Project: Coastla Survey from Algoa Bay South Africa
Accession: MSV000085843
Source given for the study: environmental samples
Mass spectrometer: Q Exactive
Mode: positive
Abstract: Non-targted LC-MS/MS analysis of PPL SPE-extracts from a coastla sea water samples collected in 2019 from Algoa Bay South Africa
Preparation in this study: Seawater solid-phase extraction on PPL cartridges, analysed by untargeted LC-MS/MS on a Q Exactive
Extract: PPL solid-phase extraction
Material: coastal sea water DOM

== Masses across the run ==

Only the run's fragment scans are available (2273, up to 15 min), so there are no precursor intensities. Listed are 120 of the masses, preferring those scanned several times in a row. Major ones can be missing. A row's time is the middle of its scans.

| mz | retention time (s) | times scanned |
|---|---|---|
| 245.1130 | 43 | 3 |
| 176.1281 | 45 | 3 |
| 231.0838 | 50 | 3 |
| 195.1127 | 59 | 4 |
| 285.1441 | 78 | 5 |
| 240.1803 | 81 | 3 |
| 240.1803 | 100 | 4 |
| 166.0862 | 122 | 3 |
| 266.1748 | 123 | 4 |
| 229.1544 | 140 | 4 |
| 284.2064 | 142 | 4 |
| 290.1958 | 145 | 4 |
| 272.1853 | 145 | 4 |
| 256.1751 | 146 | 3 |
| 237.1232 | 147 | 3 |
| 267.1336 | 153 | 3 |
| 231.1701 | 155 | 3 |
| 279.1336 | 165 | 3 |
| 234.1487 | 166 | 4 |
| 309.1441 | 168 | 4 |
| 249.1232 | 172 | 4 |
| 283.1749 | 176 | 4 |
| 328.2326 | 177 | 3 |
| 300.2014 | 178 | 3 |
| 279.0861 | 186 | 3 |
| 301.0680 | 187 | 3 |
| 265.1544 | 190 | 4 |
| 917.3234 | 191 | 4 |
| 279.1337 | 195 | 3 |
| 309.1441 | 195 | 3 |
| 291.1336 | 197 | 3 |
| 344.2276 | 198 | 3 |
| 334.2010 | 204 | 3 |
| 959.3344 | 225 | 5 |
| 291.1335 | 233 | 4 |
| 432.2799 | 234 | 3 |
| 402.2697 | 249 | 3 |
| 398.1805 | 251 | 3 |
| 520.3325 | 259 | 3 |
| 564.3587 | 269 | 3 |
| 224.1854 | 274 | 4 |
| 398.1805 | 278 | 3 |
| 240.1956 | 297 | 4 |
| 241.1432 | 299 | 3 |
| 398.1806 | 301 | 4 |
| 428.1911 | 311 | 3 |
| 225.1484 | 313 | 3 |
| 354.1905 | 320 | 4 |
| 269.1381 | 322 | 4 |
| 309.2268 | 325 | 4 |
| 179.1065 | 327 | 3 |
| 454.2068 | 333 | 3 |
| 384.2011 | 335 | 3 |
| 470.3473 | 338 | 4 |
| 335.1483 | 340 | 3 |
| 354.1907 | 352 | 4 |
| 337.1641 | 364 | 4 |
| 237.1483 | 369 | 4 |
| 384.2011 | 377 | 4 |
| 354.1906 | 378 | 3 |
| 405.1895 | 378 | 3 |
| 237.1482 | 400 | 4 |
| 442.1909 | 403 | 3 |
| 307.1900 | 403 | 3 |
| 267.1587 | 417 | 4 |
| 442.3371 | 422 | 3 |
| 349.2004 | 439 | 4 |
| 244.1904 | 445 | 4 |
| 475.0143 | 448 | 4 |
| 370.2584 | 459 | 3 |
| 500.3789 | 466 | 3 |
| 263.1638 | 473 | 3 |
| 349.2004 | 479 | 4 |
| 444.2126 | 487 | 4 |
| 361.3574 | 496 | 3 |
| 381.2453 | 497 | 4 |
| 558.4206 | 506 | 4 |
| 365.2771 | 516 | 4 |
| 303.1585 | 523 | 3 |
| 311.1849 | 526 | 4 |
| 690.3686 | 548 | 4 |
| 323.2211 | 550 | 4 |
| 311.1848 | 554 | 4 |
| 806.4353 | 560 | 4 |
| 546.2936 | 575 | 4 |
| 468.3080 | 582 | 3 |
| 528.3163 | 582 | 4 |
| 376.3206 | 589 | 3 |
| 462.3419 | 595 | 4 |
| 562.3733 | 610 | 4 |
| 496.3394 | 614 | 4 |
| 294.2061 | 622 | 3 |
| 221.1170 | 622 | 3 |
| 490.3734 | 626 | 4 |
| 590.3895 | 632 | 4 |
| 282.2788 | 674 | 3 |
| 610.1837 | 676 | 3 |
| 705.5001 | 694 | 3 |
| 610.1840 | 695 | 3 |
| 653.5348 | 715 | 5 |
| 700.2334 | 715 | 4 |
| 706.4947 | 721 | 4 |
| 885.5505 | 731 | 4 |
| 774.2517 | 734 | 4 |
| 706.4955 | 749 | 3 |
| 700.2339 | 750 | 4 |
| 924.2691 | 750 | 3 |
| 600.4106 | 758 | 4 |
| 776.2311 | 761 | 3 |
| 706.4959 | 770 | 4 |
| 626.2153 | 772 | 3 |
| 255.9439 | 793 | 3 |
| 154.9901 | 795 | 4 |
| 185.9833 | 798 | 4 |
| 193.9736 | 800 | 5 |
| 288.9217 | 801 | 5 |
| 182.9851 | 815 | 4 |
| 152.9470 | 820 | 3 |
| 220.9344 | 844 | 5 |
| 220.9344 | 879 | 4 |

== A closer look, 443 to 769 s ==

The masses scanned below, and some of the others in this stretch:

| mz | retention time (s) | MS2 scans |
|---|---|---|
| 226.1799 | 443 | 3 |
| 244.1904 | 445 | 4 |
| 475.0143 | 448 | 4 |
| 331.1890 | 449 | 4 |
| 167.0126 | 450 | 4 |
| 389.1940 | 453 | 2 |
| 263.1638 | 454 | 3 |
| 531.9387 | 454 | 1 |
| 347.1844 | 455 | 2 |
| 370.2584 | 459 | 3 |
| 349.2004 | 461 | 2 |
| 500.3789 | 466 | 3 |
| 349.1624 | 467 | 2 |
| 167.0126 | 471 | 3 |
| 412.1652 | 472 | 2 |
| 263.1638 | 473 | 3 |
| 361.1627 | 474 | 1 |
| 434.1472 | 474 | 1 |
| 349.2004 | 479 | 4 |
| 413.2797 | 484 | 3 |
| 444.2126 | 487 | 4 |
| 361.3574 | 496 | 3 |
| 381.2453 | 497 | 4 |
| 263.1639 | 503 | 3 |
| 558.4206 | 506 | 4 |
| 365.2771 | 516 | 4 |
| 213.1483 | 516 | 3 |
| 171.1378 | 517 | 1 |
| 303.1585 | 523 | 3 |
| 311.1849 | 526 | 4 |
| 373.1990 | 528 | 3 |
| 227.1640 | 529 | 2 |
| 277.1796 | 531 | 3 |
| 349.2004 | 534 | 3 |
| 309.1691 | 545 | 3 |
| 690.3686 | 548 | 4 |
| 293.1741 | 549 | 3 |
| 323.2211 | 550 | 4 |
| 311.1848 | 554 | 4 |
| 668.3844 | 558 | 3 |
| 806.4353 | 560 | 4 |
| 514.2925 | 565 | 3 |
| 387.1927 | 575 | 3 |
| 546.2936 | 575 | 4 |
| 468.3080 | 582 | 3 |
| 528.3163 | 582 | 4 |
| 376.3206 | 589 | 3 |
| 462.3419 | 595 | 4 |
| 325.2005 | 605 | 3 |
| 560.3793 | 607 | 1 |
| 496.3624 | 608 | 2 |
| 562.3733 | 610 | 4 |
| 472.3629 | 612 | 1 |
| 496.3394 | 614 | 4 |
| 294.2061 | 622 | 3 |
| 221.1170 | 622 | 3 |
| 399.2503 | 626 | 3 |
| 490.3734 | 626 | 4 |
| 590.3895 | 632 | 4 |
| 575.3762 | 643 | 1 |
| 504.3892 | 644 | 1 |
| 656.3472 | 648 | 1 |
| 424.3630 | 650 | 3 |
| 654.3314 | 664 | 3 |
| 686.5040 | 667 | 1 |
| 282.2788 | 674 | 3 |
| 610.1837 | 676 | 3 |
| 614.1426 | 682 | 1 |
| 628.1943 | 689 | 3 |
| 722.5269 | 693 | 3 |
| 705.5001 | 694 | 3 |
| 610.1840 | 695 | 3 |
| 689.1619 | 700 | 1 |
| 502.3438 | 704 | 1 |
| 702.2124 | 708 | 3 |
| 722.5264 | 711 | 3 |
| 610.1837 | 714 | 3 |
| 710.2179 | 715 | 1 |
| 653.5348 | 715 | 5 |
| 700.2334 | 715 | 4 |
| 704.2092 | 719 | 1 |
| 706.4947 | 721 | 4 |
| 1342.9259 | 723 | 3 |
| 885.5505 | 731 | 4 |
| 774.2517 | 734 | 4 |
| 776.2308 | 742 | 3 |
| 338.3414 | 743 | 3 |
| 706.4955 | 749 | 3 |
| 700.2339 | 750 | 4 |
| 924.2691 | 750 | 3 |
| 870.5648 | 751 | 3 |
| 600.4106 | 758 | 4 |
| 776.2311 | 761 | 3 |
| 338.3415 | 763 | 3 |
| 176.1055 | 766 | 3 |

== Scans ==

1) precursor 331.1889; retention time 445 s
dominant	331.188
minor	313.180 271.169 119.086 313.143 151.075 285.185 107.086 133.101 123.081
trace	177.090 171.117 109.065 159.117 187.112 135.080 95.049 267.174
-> Precursor loses H2O to 313.180, CH2O2 to 285.185, C2H4O2 to 271.169, CH2O2 + H2O to 267.174. Fragments with one fitting formula: 171.117 C13H15+, 133.101 C10H13+, 123.081 C8H11O+, 119.086 C9H11+, 107.086 C8H11+. No formula scored well. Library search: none.

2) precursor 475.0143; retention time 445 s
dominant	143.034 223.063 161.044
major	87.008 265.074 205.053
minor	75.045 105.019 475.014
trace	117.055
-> Likely metal adduct ion.

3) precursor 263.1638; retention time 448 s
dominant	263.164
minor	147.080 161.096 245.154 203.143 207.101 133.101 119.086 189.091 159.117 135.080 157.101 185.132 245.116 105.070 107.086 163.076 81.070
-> The ion is C16H23O3+.

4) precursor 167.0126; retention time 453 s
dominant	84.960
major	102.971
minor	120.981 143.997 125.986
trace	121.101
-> Likely inorganic or metal-containing ion.

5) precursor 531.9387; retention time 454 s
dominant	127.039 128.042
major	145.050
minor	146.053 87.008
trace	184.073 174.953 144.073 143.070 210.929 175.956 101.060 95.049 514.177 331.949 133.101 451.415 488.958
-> Fragments with one fitting formula: 145.050 C6H9O4+, 127.039 C6H7O3+, 87.008 C3H3O3+. No formula scored well. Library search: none.

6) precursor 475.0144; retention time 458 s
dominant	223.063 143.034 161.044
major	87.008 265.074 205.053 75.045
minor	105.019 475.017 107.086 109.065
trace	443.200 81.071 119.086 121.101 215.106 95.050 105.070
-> Likely metal adduct ion.

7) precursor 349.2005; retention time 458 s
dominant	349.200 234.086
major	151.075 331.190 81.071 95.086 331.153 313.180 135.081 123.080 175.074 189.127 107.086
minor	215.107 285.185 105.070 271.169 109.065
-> Precursor loses H2O to 331.190, 2 H2O to 313.180, CH2O2 + H2O to 285.185. Fragments with one fitting formula: 135.081 C9H11O+, 123.080 C8H11O+, 107.086 C8H11+, 95.086 C7H11+, 81.071 C6H9+. No formula scored well. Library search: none.

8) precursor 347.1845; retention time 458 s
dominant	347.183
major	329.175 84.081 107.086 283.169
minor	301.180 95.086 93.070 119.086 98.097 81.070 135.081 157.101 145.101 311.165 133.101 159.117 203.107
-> Precursor loses H2O to 329.175, 2 H2O to 311.165, CH2O2 to 301.180, CH2O2 + H2O to 283.169. Fragments with one fitting formula: 119.086 C9H11+, 107.086 C8H11+, 95.086 C7H11+, 93.070 C7H9+, 84.081 C5H10N+. Often a marker: 84.081 (lysine or pipecolate immonium); isomers are possible. No formula scored well. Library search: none.

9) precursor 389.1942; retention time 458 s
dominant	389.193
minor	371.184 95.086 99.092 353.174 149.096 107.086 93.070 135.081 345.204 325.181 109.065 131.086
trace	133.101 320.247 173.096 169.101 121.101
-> Precursor loses H2O to 371.184, 2 H2O to 353.174, CO2 to 345.204. Fragments with one fitting formula: 149.096 C10H13O+, 107.086 C8H11+, 99.092 C5H11N2+, 95.086 C7H11+, 93.070 C7H9+. No formula scored well. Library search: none.

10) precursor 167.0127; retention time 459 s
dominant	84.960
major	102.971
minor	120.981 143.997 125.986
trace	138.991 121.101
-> Likely inorganic or metal-containing ion.

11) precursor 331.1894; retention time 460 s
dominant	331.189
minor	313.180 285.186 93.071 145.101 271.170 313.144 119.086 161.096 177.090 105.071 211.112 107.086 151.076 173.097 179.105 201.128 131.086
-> Precursor loses H2O to 313.180, CH2O2 to 285.186, C2H4O2 to 271.170. Fragments with one fitting formula: 151.076 C9H11O2+, 145.101 C11H13+, 119.086 C9H11+, 107.086 C8H11+, 105.071 C8H9+. No formula scored well. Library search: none.

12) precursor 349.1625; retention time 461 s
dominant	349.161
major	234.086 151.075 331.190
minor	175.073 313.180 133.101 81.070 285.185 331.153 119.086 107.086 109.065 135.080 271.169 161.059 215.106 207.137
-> Precursor loses H2O to 331.153. Tentative composition C17H26NaO6+. This ion alone may not settle the call.

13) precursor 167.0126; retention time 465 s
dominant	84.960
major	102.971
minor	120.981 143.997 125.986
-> Likely inorganic or metal-containing ion.

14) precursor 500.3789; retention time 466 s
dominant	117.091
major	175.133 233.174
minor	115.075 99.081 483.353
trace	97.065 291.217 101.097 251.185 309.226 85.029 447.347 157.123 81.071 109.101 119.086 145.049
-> Likely PPG (8), CC(O)COC(C)COC(C)COC(C)COC(C)COC(C)COC(C)COC(C)CO (C24H50O9, [M+NH4]+). Class: Organooxygen compounds.
Chance of each structure for C24H50O9 [M+NH4]+:
0.76 PPG (8), CC(O)COC(C)COC(C)COC(C)COC(C)COC(C)COC(C)COC(C)CO
0.05 OCCCOCCCOCCCOCCCOCCCOCCCOCCCOCCCO
0.04 CC(O)COC(C)COC(C)COC(C)COCC(C)OCC(C)OCC(C)OCC(C)O
0.15 something else

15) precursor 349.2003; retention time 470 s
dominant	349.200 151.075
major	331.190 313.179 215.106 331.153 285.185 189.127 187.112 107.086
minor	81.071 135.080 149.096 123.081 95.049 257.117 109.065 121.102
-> Precursor loses H2O to 331.190, 2 H2O to 313.179, CH2O2 + H2O to 285.185. Ion C20H29O5+, likely [M+H]+ of C20H28O5; structure open.

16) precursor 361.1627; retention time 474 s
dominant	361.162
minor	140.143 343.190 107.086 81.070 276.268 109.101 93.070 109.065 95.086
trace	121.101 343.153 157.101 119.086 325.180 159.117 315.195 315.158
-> Precursor loses H2O to 343.153, CH2O2 to 315.158. Tentative composition C18H26NaO6+.

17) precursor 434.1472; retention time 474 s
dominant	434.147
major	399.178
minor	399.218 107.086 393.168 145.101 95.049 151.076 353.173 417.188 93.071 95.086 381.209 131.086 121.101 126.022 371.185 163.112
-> The ion is C25H21N3NaO3+. This ion alone may not settle the call.

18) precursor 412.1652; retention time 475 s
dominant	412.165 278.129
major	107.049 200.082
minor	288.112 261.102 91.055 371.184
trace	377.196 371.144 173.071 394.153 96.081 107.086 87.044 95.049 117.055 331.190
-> Characteristic ions: 107.049 hydroxybenzyl, 91.055 benzyl/tropylium. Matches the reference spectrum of Coelenteramide. Formula C25H21N3O3, ion [M+H]+, structure O=C(Cc1ccc(O)cc1)Nc1ncc(-c2ccc(O)cc2)nc1Cc1ccccc1.

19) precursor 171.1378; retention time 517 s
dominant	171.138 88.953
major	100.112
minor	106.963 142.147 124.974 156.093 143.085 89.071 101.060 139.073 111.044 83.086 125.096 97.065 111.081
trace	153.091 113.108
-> Assigned ions: 125.096 C8H13O+, 101.060 C5H9O2+, 83.086 C6H11+. Ion C10H19O2+, likely [M+H]+ of C10H18O2; structure open.

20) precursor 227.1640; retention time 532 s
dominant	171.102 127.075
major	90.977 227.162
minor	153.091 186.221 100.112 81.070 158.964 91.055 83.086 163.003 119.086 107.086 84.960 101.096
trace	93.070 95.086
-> Precursor loses C4H8 to 171.102. Ion C13H23O3+, likely [M+H]+ of C13H22O3; structure open.

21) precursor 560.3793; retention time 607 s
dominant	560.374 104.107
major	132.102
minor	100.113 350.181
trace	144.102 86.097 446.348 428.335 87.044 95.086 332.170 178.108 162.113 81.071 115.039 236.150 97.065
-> Fragments with one fitting formula: 144.102 C7H14NO2+, 132.102 C6H14NO2+, 104.107 C5H14NO+, 100.113 C6H14N+. Often a marker: 104.107 (choline); isomers are possible. Ranked ion formulas (unconfirmed): C29H54NO9+, score 0.90. If right, neutral C29H53NO9, [M+H]+. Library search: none.

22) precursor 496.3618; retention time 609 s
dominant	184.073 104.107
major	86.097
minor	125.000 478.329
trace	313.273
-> Fragments with one fitting formula: 104.107 C5H14NO+, 86.097 C5H12N+. Often a marker: 104.107 (choline); isomers are possible. No formula scored well. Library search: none.

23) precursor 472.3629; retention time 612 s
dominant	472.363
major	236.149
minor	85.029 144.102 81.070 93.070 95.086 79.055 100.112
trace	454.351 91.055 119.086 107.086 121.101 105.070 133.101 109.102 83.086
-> Tentative composition C26H50NO6+.

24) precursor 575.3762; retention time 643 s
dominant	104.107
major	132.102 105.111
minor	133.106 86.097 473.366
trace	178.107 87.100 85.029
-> Tentative composition C28H56NaO10+. This ion alone may not settle the call. Some main peaks are unassigned, so the spectrum may be mixed.

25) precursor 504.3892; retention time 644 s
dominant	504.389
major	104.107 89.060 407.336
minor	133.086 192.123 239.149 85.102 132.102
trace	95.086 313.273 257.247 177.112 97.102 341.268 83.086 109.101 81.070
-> Tentative composition C27H54NO7+. This spectrum alone may not be enough to confirm it.

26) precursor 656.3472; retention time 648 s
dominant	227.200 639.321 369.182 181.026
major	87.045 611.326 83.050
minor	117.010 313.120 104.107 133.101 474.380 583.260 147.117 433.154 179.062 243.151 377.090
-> Precursor loses CH3NO to 611.326. Fragments with one fitting formula: 147.117 C11H15+, 133.101 C10H13+, 104.107 C5H14NO+, 87.045 C4H7O2+, 83.050 C5H7O+. No formula scored well. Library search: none.

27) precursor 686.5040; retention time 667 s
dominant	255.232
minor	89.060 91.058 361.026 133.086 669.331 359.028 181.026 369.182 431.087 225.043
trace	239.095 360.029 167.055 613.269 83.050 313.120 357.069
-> Fragments with one fitting formula: 133.086 C6H13O3+, 89.060 C4H9O2+. No formula scored well. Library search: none.

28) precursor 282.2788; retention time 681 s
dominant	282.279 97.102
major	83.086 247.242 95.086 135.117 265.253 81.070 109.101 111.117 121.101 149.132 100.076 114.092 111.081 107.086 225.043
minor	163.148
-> Precursor loses NH3 to 265.253, H2O + NH3 to 247.242. Assigned product ions: 97.102 C7H13+, 83.086 C6H11+. Tentatively the lipid FA 18:1 amide (C18H35NO, [M+H]+).

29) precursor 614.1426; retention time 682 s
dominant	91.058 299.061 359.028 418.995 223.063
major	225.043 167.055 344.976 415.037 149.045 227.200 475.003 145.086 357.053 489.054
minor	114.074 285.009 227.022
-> Fragments with one fitting formula: 149.045 C5H9O5+, 145.086 C7H13O3+. No formula scored well. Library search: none.

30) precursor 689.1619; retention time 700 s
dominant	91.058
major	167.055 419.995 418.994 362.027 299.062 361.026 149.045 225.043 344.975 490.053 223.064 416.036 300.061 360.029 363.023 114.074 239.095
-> Fragments with one fitting formula: 149.045 C5H9O5+. No formula scored well. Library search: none.

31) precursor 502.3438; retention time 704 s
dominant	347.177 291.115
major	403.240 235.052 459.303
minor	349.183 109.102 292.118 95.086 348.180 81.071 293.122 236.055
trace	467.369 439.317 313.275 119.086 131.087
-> Fragments with one fitting formula: 109.102 C8H13+, 95.086 C7H11+. No formula scored well. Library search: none.

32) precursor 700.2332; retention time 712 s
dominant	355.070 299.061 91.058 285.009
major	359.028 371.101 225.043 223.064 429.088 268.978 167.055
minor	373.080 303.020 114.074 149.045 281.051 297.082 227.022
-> Likely siloxane background ion.

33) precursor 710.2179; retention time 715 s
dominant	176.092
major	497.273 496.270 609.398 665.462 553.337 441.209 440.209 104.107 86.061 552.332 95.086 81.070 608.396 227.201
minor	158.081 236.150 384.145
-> Fragments with one fitting formula: 158.081 C7H12NO3+, 104.107 C5H14NO+, 95.086 C7H11+, 86.061 C4H8NO+, 81.070 C6H9+. Often a marker: 104.107 (choline); isomers are possible. No formula scored well. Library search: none.

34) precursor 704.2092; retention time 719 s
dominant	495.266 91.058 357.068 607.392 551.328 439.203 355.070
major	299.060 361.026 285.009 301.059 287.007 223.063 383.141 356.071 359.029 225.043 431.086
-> No formula scored well. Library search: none.

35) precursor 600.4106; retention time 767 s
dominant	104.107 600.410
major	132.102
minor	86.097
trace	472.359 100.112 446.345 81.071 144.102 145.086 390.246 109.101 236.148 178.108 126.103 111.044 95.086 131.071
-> Fragments with one fitting formula: 132.102 C6H14NO2+, 104.107 C5H14NO+. Often a marker: 104.107 (choline); isomers are possible. No formula scored well. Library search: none.

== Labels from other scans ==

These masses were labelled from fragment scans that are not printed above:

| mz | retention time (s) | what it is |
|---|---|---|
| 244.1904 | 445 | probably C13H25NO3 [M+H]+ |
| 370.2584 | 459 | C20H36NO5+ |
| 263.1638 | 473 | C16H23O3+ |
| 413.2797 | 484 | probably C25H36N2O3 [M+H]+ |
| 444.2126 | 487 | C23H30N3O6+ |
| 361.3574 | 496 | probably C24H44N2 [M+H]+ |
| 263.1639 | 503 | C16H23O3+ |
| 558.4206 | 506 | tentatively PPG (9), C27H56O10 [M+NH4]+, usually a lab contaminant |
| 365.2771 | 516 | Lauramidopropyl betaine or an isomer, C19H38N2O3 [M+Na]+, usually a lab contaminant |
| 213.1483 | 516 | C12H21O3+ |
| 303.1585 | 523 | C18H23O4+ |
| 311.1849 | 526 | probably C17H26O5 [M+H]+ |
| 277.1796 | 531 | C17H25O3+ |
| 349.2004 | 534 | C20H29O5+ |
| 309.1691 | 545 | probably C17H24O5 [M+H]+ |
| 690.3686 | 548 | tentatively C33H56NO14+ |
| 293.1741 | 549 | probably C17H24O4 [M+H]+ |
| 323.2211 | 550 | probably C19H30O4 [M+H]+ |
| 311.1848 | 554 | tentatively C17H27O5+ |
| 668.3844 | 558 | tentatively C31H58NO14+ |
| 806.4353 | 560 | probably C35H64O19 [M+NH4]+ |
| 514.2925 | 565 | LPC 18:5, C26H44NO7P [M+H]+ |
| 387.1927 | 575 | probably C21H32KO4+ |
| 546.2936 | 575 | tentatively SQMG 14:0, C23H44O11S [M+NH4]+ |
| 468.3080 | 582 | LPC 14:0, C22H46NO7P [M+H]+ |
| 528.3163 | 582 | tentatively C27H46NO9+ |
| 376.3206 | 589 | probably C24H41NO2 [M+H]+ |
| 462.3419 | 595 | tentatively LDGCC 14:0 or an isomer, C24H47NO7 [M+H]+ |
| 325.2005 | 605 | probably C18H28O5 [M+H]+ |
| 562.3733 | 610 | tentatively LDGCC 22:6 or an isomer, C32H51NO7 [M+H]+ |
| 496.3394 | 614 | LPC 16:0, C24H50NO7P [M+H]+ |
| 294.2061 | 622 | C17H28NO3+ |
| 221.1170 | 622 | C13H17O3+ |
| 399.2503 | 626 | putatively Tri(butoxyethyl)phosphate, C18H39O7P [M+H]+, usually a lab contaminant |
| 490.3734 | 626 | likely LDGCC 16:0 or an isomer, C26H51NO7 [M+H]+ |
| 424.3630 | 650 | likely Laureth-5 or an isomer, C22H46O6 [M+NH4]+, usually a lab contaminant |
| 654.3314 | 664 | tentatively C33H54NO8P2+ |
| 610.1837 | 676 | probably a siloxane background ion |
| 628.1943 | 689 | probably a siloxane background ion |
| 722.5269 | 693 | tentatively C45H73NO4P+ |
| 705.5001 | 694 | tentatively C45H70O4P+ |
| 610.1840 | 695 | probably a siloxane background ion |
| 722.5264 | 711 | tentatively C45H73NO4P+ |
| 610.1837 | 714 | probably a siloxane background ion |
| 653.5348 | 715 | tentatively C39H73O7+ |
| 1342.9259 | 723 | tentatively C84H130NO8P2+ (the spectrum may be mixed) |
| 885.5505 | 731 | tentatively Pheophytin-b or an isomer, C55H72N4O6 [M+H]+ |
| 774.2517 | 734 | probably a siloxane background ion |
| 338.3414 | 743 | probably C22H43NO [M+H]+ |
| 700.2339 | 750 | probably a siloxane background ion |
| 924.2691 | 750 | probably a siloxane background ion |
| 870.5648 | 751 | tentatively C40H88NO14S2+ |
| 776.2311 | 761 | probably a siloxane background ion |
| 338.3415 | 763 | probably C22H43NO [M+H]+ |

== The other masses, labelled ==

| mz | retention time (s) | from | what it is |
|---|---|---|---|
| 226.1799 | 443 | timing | probably [M+H-H2O]+ of the molecule that gives 244.1904 (C13H25NO3) |
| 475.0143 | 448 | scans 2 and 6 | probably a metal adduct ion |
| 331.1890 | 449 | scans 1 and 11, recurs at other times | unknown (perhaps background, or a peak's tail) |
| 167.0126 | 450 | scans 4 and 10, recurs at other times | probably an inorganic or metal-containing ion (perhaps background, or a peak's tail) |
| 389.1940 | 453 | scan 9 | unknown |
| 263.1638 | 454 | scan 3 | C16H23O3+ |
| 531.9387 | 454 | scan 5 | unknown |
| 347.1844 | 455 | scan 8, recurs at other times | unknown (perhaps background, or a peak's tail) |
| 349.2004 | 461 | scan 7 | unknown |
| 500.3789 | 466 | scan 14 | likely PPG (8), C24H50O9 [M+NH4]+, usually a lab contaminant |
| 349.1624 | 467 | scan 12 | tentatively C17H26NaO6+ |
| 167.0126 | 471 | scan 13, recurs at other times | probably an inorganic or metal-containing ion (perhaps background, or a peak's tail) |
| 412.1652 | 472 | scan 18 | putatively Coelenteramide, C25H21N3O3 [M+H]+ |
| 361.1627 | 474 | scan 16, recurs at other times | tentatively C18H26NaO6+ (perhaps background, or a peak's tail) |
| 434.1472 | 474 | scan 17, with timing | probably [M+Na]+ of the molecule that gives 412.1652 (putatively Coelenteramide) |
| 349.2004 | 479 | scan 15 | probably C20H28O5 [M+H]+ |
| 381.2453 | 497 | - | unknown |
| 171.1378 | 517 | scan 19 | probably C10H18O2 [M+H]+ |
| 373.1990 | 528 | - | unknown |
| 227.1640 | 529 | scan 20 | probably C13H22O3 [M+H]+ |
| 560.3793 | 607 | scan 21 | unknown |
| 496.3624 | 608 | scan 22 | unknown |
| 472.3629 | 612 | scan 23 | tentatively C26H50NO6+ |
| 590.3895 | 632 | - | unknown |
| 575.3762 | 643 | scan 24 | tentatively C28H56NaO10+ (the spectrum may be mixed) |
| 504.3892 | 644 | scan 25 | tentatively C27H54NO7+ |
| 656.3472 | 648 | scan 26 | unknown |
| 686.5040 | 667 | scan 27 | unknown |
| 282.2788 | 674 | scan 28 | tentatively FA 18:1 amide, C18H35NO [M+H]+, usually a lab contaminant |
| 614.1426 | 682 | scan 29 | unknown |
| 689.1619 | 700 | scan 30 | unknown |
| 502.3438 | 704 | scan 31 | unknown |
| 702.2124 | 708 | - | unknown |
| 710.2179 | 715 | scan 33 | unknown |
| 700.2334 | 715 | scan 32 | probably a siloxane background ion |
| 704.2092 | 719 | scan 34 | unknown |
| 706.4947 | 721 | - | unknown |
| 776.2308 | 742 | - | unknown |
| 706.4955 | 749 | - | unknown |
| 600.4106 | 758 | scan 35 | unknown |
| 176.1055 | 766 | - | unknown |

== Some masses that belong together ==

- At 445 s, 2 masses probably come from one molecule, C13H25NO3: 244.1904 [M+H]+ and 226.1799 [M+H-H2O]+.
- At 472 s, 2 masses probably come from one molecule, putatively Coelenteramide (C25H21N3O3): 412.1652 [M+H]+ and 434.1472 [M+Na]+.